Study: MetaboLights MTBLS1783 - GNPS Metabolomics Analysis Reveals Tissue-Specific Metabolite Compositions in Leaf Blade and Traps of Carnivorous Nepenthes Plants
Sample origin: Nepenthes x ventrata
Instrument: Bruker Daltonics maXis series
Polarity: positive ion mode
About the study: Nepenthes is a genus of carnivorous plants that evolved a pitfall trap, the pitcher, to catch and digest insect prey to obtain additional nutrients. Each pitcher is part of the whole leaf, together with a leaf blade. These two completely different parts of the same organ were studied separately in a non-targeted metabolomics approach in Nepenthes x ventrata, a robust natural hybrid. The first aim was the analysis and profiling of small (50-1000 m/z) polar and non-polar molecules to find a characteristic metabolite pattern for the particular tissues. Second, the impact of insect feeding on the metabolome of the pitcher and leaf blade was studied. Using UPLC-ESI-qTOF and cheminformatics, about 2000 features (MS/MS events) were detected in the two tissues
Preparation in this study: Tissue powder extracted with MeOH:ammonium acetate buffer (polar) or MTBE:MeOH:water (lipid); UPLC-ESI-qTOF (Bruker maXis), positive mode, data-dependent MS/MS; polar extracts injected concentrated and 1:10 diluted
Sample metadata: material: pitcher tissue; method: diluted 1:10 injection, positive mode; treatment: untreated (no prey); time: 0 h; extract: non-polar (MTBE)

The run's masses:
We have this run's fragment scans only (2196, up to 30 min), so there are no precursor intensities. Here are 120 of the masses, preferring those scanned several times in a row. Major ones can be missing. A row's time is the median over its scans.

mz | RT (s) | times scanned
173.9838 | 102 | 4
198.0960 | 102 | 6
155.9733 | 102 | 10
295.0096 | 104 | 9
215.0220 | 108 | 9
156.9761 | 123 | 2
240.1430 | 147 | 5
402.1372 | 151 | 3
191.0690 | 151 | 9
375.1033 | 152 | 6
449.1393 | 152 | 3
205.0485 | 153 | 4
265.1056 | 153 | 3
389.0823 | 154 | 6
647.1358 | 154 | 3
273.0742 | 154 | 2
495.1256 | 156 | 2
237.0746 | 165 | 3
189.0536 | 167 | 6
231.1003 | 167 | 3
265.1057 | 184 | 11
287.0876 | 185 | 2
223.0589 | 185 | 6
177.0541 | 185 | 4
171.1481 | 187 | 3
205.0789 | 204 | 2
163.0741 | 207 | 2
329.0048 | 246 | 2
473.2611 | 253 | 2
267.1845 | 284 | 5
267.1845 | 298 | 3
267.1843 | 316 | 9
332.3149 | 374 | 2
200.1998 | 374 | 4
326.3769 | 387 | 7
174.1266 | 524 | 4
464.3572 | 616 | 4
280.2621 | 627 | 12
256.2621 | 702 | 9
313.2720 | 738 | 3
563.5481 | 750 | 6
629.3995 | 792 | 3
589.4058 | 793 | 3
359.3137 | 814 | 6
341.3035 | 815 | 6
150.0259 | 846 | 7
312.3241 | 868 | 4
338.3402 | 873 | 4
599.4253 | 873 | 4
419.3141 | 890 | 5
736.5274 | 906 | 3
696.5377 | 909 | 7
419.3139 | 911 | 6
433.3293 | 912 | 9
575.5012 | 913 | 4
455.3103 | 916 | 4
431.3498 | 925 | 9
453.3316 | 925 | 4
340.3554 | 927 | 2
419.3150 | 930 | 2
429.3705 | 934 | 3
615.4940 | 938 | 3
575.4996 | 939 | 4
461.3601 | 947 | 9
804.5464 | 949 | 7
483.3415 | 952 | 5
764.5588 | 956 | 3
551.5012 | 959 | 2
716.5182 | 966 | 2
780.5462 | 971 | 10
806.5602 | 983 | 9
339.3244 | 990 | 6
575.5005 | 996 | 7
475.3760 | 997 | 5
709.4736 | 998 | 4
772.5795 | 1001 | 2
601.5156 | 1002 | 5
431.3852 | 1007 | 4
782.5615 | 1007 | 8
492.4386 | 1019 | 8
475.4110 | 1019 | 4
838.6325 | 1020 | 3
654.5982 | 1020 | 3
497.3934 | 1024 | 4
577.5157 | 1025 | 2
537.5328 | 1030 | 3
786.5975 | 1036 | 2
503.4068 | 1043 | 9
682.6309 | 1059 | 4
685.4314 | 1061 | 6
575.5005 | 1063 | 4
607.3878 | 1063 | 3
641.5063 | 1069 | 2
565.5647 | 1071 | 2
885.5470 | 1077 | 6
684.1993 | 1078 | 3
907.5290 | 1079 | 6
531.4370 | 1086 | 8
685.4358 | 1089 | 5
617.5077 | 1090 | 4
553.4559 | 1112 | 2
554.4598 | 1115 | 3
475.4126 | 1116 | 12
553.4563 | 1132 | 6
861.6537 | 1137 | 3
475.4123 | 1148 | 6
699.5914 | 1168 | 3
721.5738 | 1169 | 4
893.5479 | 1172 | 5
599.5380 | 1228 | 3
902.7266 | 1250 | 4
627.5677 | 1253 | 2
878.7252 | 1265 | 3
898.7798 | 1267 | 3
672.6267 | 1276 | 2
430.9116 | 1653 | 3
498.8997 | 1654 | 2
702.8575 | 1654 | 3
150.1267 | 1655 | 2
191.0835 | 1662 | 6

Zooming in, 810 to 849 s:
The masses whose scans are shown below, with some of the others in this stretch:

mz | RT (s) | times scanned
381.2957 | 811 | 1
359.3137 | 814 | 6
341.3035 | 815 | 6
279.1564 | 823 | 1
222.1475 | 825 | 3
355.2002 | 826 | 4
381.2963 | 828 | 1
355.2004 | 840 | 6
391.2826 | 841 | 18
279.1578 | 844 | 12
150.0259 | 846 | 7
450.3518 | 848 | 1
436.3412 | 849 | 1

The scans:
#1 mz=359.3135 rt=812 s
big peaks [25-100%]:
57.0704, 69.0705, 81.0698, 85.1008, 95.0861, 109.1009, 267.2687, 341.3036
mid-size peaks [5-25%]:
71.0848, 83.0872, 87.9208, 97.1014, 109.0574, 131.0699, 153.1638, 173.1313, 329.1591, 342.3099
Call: Likely formula C21H42O4 ([M+H]+, ion C21H43O4+). Estimated probability 0.93.
Peak assignments:
- 57.0704: C4H9+
- 69.0705: C5H9+
- 71.0848: C5H11+
- 81.0698: C6H9+
- 85.1008: C6H13+
- 95.0861: C7H11+
- 97.1014: C7H13+
- 109.1009: C8H13+
- 131.0699: C6H11O3+
- 153.1638: C11H21+
- 173.1313: C13H17+
- 267.2687: C18H35O+
- 341.3036: C21H41O3+

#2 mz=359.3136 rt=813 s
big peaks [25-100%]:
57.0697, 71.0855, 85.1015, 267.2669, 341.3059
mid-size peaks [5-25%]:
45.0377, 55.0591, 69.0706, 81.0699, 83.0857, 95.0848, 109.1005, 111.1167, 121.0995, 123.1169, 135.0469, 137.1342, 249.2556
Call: Likely formula C21H42O4 ([M+H]+, ion C21H43O4+). Estimated probability 0.96.
Peak assignments:
- 57.0697: C4H9+
- 69.0706: C5H9+
- 71.0855: C5H11+
- 81.0699: C6H9+
- 83.0857: C6H11+
- 85.1015: C6H13+
- 95.0848: C7H11+
- 109.1005: C8H13+
- 111.1167: C8H15+
- 123.1169: C9H15+
- 267.2669: C18H35O+
- 341.3059: C21H41O3+

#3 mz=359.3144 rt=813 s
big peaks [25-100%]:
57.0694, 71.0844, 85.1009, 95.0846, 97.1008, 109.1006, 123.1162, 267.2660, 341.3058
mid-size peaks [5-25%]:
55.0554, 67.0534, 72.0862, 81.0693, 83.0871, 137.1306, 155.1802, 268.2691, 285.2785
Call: Likely formula C21H42O4 ([M+H]+, ion C21H43O4+). Estimated probability 0.96. Class: Glycerolipids.
Peak assignments:
- 57.0694: C4H9+
- 67.0534: C5H7+
- 81.0693: C6H9+
- 85.1009: C6H13+
- 95.0846: C7H11+
- 97.1008: C7H13+
- 109.1006: C8H13+
- 123.1162: C9H15+
- 285.2785: C18H37O2+
- 341.3058: C21H41O3+

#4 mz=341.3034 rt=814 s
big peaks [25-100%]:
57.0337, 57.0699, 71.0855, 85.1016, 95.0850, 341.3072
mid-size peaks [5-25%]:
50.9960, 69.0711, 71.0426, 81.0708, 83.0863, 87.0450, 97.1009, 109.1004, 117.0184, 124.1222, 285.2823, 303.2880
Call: Comes out with scan 1, and the two masses fit one molecule, C21H42O4, as [M+H]+ there and [M+H-H2O]+ here. Without that clue: Tentative formulas, best first: C21H41O3+ 0.84. If C21H41O3+: assigned ions: 303.2880 C18H39O3+, 109.1004 C8H13+, 97.1009 C7H13+, 95.0850 C7H11+, 85.1016 C6H13+, 83.0863 C6H11+, 71.0855 C5H11+, 57.0699 C4H9+, 57.0337 C3H5O+. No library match.

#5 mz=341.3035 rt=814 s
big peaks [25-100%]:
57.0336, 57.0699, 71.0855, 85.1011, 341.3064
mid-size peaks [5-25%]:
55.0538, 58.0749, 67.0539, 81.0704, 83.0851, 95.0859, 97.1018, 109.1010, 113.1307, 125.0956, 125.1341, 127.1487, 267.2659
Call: Elutes with scan 1, and the two masses fit one molecule, C21H42O4, as [M+H]+ there and [M+H-H2O]+ here. The ion is then C21H41O3+.
Peak assignments:
- 55.0538: C4H7+
- 57.0336: C3H5O+
- 57.0699: C4H9+
- 67.0539: C5H7+
- 71.0855: C5H11+
- 81.0704: C6H9+
- 83.0851: C6H11+
- 85.1011: C6H13+
- 95.0859: C7H11+
- 97.1018: C7H13+
- 109.1010: C8H13+
- 125.0956: C8H13O+
- 127.1487: C9H19+
- 341.3064: C21H41O3+ precursor

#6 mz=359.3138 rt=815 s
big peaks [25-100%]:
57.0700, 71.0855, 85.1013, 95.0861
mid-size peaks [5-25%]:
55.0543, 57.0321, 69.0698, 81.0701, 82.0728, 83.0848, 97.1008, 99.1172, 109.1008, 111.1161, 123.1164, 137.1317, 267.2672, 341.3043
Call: Likely formula C21H42O4 ([M+H]+, ion C21H43O4+). Estimated probability 0.97.
Peak assignments:
- 55.0543: C4H7+
- 57.0700: C4H9+
- 69.0698: C5H9+
- 71.0855: C5H11+
- 81.0701: C6H9+
- 83.0848: C6H11+
- 85.1013: C6H13+
- 95.0861: C7H11+
- 97.1008: C7H13+
- 99.1172: C7H15+
- 109.1008: C8H13+
- 111.1161: C8H15+
- 123.1164: C9H15+
- 137.1317: C10H17+
- 267.2672: C18H35O+
- 341.3043: C21H41O3+

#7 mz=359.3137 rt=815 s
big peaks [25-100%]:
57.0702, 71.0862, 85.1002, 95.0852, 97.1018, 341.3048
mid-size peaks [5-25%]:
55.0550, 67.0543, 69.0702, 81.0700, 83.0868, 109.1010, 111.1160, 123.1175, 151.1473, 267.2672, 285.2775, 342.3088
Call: Likely formula C21H42O4 ([M+H]+, ion C21H43O4+). Estimated probability 0.97. Class: Glycerolipids.
Peak assignments:
- 55.0550: C4H7+
- 57.0702: C4H9+
- 67.0543: C5H7+
- 69.0702: C5H9+
- 71.0862: C5H11+
- 81.0700: C6H9+
- 85.1002: C6H13+
- 95.0852: C7H11+
- 97.1018: C7H13+
- 109.1010: C8H13+
- 111.1160: C8H15+
- 123.1175: C9H15+
- 151.1473: C11H19+
- 267.2672: C18H35O+
- 285.2775: C18H37O2+
- 341.3048: C21H41O3+

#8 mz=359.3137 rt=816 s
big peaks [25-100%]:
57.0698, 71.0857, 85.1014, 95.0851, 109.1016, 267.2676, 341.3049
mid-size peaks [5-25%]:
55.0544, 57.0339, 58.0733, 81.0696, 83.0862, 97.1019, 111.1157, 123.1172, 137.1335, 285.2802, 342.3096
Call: Likely formula C21H42O4 ([M+H]+, ion C21H43O4+). Estimated probability 0.97.
Peak assignments:
- 55.0544: C4H7+
- 57.0339: C3H5O+
- 57.0698: C4H9+
- 71.0857: C5H11+
- 81.0696: C6H9+
- 83.0862: C6H11+
- 85.1014: C6H13+
- 95.0851: C7H11+
- 97.1019: C7H13+
- 109.1016: C8H13+
- 111.1157: C8H15+
- 123.1172: C9H15+
- 267.2676: C18H35O+
- 341.3049: C21H41O3+

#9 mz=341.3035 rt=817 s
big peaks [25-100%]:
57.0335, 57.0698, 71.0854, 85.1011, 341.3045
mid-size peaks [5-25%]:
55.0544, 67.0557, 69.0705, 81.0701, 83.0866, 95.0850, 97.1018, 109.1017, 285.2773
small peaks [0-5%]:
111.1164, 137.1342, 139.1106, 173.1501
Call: Elutes with scan 1, and the two masses fit one molecule, C21H42O4, as [M+H]+ there and [M+H-H2O]+ here. So this ion is probably C21H41O3+.
Peak assignments:
- 55.0544: C4H7+
- 57.0335: C3H5O+
- 57.0698: C4H9+
- 69.0705: C5H9+
- 71.0854: C5H11+
- 81.0701: C6H9+
- 85.1011: C6H13+
- 95.0850: C7H11+
- 97.1018: C7H13+
- 109.1017: C8H13+
- 111.1164: C8H15+
- 139.1106: C9H15O+
- 285.2773: C18H37O2+
- 341.3045: C21H41O3+ precursor

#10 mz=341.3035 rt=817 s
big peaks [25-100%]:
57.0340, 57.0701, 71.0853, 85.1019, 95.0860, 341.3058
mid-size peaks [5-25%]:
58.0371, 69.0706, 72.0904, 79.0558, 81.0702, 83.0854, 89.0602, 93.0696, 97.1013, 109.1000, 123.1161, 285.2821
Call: Appears at about the same time as scan 1, and together they fit one molecule, C21H42O4, as [M+H]+ there and [M+H-H2O]+ here. Likely the lipid MG 18:0 (C21H42O4, [M+H-H2O]+). Estimated probability 0.79.
Peak assignments:
- 57.0340: C3H5O+
- 57.0701: C4H9+
- 69.0706: C5H9+
- 71.0853: C5H11+
- 81.0702: C6H9+
- 83.0854: C6H11+
- 85.1019: C6H13+
- 93.0696: C7H9+
- 95.0860: C7H11+
- 97.1013: C7H13+
- 123.1161: C9H15+
- 341.3058: C21H41O3+ precursor

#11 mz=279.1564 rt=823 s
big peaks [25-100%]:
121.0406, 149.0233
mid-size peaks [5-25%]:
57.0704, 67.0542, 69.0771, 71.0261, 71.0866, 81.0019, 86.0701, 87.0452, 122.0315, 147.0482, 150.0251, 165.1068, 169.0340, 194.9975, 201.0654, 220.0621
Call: Tentative composition C16H23O4+.

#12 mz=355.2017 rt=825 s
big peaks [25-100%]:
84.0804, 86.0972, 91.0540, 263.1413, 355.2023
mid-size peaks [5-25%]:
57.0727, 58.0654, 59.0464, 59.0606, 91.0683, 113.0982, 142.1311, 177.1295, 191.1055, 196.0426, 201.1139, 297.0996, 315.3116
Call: Composition C21H27N2O3+; not identified further. This scan alone may not settle the call. Estimated probability 0.92.
Peak assignments:
- 58.0654: C3H8N+
- 59.0606: C2H7N2+
- 84.0804: C5H10N+
- 86.0972: C5H12N+
- 91.0540: C7H7+
- 191.1055: C12H15O2+
- 355.2023: C21H27N2O3+ precursor

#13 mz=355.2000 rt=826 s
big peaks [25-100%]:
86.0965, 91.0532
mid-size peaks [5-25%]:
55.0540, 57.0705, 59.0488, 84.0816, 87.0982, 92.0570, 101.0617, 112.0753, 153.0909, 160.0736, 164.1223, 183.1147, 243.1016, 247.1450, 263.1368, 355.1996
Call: Composition C21H27N2O3+; not identified further. This scan alone may not settle the call. Estimated probability 0.93.
Peak assignments:
- 55.0540: C4H7+
- 57.0705: C4H9+
- 59.0488: C3H7O+
- 84.0816: C5H10N+
- 86.0965: C5H12N+
- 91.0532: C7H7+
- 112.0753: C6H10NO+
- 153.0909: C9H13O2+
- 243.1016: C15H15O3+
- 355.1996: C21H27N2O3+ precursor

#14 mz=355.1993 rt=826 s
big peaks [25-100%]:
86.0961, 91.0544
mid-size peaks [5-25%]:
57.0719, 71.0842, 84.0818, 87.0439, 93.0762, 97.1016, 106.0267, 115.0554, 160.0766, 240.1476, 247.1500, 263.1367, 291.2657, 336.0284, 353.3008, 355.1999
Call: Composition C21H27N2O3+; not identified further. This scan alone may not settle the call. Estimated probability 0.93.
Peak assignments:
- 86.0961: C5H12N+
- 87.0439: C4H7O2+
- 91.0544: C7H7+
- 97.1016: C7H13+
- 355.1999: C21H27N2O3+ precursor

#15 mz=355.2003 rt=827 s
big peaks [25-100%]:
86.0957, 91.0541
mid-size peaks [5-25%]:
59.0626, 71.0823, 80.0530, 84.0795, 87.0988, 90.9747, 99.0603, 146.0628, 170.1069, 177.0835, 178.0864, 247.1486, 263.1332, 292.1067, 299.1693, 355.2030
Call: Composition C21H27N2O3+; not identified further. This scan alone may not settle the call. Estimated probability 0.93.
Peak assignments:
- 86.0957: C5H12N+
- 91.0541: C7H7+
- 178.0864: C10H12NO2+
- 247.1486: C19H19+
- 355.2030: C21H27N2O3+ precursor

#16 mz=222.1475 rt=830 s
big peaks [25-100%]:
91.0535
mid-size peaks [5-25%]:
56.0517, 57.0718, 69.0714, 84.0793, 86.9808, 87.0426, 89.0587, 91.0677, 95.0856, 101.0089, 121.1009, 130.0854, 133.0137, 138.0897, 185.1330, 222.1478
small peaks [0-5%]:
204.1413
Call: Composition C13H20NO2+; not identified further. Estimated probability 0.96.
Peak assignments:
- 91.0535: C7H7+
- 95.0856: C7H11+
- 121.1009: C9H13+
- 130.0854: C6H12NO2+
- 222.1478: C13H20NO2+ precursor

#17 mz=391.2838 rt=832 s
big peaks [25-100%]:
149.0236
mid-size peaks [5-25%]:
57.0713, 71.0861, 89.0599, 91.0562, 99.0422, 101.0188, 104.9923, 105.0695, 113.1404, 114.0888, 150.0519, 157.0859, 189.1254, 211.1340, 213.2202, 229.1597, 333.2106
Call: Tentative composition C24H39O4+. Estimated probability 0.86.
Peak assignments:
- 71.0861: C5H11+
- 105.0695: C8H9+
- 149.0236: C8H5O3+
- 157.0859: C8H13O3+
- 213.2202: C14H29O+

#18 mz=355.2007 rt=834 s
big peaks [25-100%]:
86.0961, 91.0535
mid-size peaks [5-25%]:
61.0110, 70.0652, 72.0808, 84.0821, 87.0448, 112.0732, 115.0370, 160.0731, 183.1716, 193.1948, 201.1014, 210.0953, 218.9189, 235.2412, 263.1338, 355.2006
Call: Composition C21H27N2O3+; not identified further. This scan alone may not settle the call. Estimated probability 0.95.
Peak assignments:
- 70.0652: C4H8N+
- 72.0808: C4H10N+
- 86.0961: C5H12N+
- 87.0448: C4H7O2+
- 91.0535: C7H7+
- 201.1014: C12H13N2O+
- 355.2006: C21H27N2O3+ precursor

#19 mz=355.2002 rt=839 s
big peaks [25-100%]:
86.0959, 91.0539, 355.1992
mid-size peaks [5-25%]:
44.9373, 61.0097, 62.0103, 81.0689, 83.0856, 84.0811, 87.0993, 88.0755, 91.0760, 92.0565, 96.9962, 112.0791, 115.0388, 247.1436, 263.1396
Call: Composition C21H27N2O3+; not identified further. This scan alone may not settle the call. Estimated probability 0.91.
Peak assignments:
- 81.0689: C6H9+
- 83.0856: C6H11+
- 84.0811: C5H10N+
- 86.0959: C5H12N+
- 88.0755: C4H10NO+
- 91.0539: C7H7+
- 91.0760: C4H11O2+
- 115.0388: C5H7O3+
- 247.1436: C14H19N2O2+
- 263.1396: C14H19N2O3+
- 355.1992: C21H27N2O3+ precursor

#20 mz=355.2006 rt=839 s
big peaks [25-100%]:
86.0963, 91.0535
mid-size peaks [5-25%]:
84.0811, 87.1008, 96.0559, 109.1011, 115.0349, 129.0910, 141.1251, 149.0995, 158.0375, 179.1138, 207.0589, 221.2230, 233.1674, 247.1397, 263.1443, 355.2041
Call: Tentative composition C21H27N2O3+. This scan alone may not settle the call. Estimated probability 0.85.
Peak assignments:
- 84.0811: C5H10N+
- 86.0963: C5H12N+
- 91.0535: C7H7+
- 109.1011: C8H13+
- 129.0910: C7H13O2+
- 355.2041: C21H27N2O3+ precursor

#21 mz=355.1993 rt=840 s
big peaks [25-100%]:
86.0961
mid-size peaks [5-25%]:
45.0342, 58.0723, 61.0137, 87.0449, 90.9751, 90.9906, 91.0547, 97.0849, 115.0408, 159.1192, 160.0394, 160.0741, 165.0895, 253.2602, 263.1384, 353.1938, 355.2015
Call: Tentative composition C21H27N2O3+. Estimated probability 0.87.
Peak assignments:
- 45.0342: C2H5O+
- 86.0961: C5H12N+
- 91.0547: C7H7+
- 115.0408: C8H5N+•
- 160.0394: C9H6NO2+
- 263.1384: C14H19N2O3+
- 355.2015: C21H27N2O3+ precursor

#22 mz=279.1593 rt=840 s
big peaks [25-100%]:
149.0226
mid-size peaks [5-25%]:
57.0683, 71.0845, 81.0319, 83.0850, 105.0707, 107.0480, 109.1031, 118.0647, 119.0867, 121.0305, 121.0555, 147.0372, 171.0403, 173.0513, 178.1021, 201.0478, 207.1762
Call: Fragments with one fitting formula: 118.0647 C8H8N+, 83.0850 C6H11+. No confident formula. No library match.

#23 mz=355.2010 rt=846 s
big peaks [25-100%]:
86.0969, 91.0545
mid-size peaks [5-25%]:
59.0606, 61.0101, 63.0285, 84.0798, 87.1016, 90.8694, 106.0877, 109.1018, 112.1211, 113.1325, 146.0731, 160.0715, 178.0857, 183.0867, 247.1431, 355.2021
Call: Tentative composition C21H27N2O3+. This scan alone may not settle the call. Estimated probability 0.89.
Peak assignments:
- 59.0606: C2H7N2+
- 84.0798: C5H10N+
- 86.0969: C5H12N+
- 91.0545: C7H7+
- 109.1018: C8H13+
- 113.1325: C8H17+
- 178.0857: C10H12NO2+
- 247.1431: C14H19N2O2+
- 355.2021: C21H27N2O3+ precursor

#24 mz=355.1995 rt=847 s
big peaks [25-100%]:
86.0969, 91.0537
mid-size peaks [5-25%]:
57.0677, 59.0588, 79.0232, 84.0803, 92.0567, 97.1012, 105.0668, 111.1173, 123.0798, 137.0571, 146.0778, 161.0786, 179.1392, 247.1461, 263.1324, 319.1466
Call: Composition C21H27N2O3+; not identified further. Estimated probability 0.90.
Peak assignments:
- 84.0803: C5H10N+
- 86.0969: C5H12N+
- 91.0537: C7H7+
- 97.1012: C7H13+
- 111.1173: C8H15+
- 123.0798: C8H11O+
- 179.1392: C7H19N2O3+

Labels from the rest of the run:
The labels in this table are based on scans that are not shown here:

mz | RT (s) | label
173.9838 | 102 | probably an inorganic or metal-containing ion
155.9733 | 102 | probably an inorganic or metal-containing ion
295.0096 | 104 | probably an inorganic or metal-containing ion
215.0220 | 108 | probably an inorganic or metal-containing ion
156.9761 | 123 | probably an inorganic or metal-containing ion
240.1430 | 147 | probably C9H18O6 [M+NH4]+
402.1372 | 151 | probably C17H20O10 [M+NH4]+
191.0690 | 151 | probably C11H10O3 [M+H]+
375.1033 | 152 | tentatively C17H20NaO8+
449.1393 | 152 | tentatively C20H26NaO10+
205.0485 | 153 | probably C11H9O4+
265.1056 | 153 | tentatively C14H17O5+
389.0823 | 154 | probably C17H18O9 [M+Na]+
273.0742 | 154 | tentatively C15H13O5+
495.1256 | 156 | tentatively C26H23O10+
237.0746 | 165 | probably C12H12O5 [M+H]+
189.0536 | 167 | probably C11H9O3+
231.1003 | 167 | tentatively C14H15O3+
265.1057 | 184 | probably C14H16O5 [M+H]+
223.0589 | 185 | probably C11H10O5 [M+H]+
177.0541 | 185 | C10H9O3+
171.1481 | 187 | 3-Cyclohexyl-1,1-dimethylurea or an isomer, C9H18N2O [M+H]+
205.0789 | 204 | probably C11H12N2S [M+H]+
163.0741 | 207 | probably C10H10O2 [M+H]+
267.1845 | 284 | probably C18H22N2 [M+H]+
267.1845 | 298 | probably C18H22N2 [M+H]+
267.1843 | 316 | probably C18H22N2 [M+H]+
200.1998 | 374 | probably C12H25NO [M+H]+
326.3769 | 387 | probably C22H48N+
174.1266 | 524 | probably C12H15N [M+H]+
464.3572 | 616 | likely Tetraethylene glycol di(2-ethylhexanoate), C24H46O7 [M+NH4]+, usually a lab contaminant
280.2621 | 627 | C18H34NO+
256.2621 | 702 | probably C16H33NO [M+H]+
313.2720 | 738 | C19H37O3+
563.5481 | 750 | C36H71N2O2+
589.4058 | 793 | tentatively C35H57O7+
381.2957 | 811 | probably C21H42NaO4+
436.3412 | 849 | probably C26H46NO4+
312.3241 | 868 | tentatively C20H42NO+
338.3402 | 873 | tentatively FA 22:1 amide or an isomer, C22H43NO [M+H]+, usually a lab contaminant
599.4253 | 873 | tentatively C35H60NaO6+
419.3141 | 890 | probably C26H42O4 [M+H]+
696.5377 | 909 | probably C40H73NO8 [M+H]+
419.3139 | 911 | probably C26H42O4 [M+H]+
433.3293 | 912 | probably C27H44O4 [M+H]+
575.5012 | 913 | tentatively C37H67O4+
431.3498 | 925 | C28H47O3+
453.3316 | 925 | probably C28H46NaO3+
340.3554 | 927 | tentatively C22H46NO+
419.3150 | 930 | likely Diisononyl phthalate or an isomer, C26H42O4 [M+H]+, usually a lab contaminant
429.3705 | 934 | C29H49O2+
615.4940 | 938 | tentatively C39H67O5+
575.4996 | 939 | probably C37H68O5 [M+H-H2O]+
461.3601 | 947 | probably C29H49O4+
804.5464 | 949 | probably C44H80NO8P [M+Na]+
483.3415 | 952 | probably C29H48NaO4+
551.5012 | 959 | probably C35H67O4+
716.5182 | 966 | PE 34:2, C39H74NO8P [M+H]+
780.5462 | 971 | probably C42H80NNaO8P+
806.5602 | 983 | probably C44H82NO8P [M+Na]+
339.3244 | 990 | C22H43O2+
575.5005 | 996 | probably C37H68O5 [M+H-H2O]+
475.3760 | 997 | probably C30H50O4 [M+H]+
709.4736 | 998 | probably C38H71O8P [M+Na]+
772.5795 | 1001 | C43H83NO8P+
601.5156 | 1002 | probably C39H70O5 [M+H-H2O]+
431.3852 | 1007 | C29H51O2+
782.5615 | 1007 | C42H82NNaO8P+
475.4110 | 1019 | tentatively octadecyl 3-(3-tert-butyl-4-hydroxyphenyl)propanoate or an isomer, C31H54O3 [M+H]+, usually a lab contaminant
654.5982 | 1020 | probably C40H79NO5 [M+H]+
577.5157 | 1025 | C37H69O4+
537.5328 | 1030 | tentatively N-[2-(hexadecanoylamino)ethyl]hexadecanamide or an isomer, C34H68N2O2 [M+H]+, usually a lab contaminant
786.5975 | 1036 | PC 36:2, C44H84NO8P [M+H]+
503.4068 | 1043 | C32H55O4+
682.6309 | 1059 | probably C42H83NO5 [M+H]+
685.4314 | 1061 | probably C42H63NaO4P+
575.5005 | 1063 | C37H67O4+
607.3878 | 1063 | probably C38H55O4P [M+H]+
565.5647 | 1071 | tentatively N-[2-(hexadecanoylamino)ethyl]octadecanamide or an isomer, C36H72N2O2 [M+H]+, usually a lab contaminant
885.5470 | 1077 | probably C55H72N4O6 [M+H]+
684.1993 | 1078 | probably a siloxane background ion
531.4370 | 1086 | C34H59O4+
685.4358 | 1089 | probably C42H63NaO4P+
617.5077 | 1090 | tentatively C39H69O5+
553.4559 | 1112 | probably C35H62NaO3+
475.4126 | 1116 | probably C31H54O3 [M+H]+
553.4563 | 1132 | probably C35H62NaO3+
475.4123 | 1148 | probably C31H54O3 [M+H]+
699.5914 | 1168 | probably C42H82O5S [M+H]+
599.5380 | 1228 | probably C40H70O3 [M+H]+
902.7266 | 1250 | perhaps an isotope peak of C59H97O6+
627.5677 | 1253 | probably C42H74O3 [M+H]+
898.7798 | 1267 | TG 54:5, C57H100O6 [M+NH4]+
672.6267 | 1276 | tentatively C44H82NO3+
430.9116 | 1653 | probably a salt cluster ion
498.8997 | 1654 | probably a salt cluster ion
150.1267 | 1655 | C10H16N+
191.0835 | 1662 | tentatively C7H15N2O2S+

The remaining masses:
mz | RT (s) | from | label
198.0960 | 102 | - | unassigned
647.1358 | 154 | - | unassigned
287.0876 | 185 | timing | probably [M+Na]+ of the molecule that gives 265.1057 (C14H16O5)
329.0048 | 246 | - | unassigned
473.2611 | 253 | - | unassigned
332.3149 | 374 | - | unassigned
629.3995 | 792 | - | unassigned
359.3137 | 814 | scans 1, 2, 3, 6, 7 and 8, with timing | probably [M+H]+ of the molecule that gives 341.3035 (likely MG 18:0)
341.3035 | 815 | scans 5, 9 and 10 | likely MG 18:0, C21H42O4 [M+H-H2O]+
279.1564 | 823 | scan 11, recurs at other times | tentatively C16H23O4+ (perhaps background, or a peak's tail)
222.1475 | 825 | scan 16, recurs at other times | C13H20NO2+ (perhaps background, or a peak's tail)
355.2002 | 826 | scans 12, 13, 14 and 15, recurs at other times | probably C21H27N2O3+ (perhaps background, or a peak's tail)
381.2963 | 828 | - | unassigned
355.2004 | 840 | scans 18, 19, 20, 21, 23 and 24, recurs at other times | probably C21H27N2O3+ (perhaps background, or a peak's tail)
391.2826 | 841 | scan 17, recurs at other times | tentatively C24H39O4+ (perhaps background, or a peak's tail)
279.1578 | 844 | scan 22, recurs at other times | unassigned (perhaps background, or a peak's tail)
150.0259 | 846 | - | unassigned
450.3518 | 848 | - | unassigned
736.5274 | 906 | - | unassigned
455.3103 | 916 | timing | probably [M+Na]+ of the molecule that gives 433.3293 (C27H44O4)
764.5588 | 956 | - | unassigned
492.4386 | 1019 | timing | probably [M+NH4]+ of the molecule that gives 475.4110 (C31H54O3), usually a lab contaminant
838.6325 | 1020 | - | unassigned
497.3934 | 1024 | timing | probably [M+Na]+ of the molecule that gives 475.4110 (C31H54O3), usually a lab contaminant
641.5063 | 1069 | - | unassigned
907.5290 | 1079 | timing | probably [M+Na]+ of the molecule that gives 885.5470 (C55H72N4O6)
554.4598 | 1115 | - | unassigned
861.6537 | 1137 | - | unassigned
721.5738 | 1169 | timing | probably [M+Na]+ of the molecule that gives 699.5914 (C42H82O5S)
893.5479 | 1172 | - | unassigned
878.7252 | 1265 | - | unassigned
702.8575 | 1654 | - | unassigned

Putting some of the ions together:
- At 184 s, 2 masses probably come from one molecule, C14H16O5: 265.1057 [M+H]+ and 287.0876 [M+Na]+.
- At 815 s, 2 masses probably come from one molecule, likely MG 18:0 (C21H42O4): 341.3035 [M+H-H2O]+ and 359.3137 [M+H]+.
- At 912 s, 2 masses probably come from one molecule, C27H44O4: 433.3293 [M+H]+ and 455.3103 [M+Na]+.
- At 1019 s, 3 masses probably come from one molecule, tentatively octadecyl 3-(3-tert-butyl-4-hydroxyphenyl)propanoate or an isomer (C31H54O3), usually a lab contaminant: 475.4110 [M+H]+, 497.3934 [M+Na]+ and 492.4386 [M+NH4]+.
- At 1077 s, 2 masses probably come from one molecule, C55H72N4O6: 885.5470 [M+H]+ and 907.5290 [M+Na]+.
- At 1168 s, 2 masses probably come from one molecule, C42H82O5S: 699.5914 [M+H]+ and 721.5738 [M+Na]+.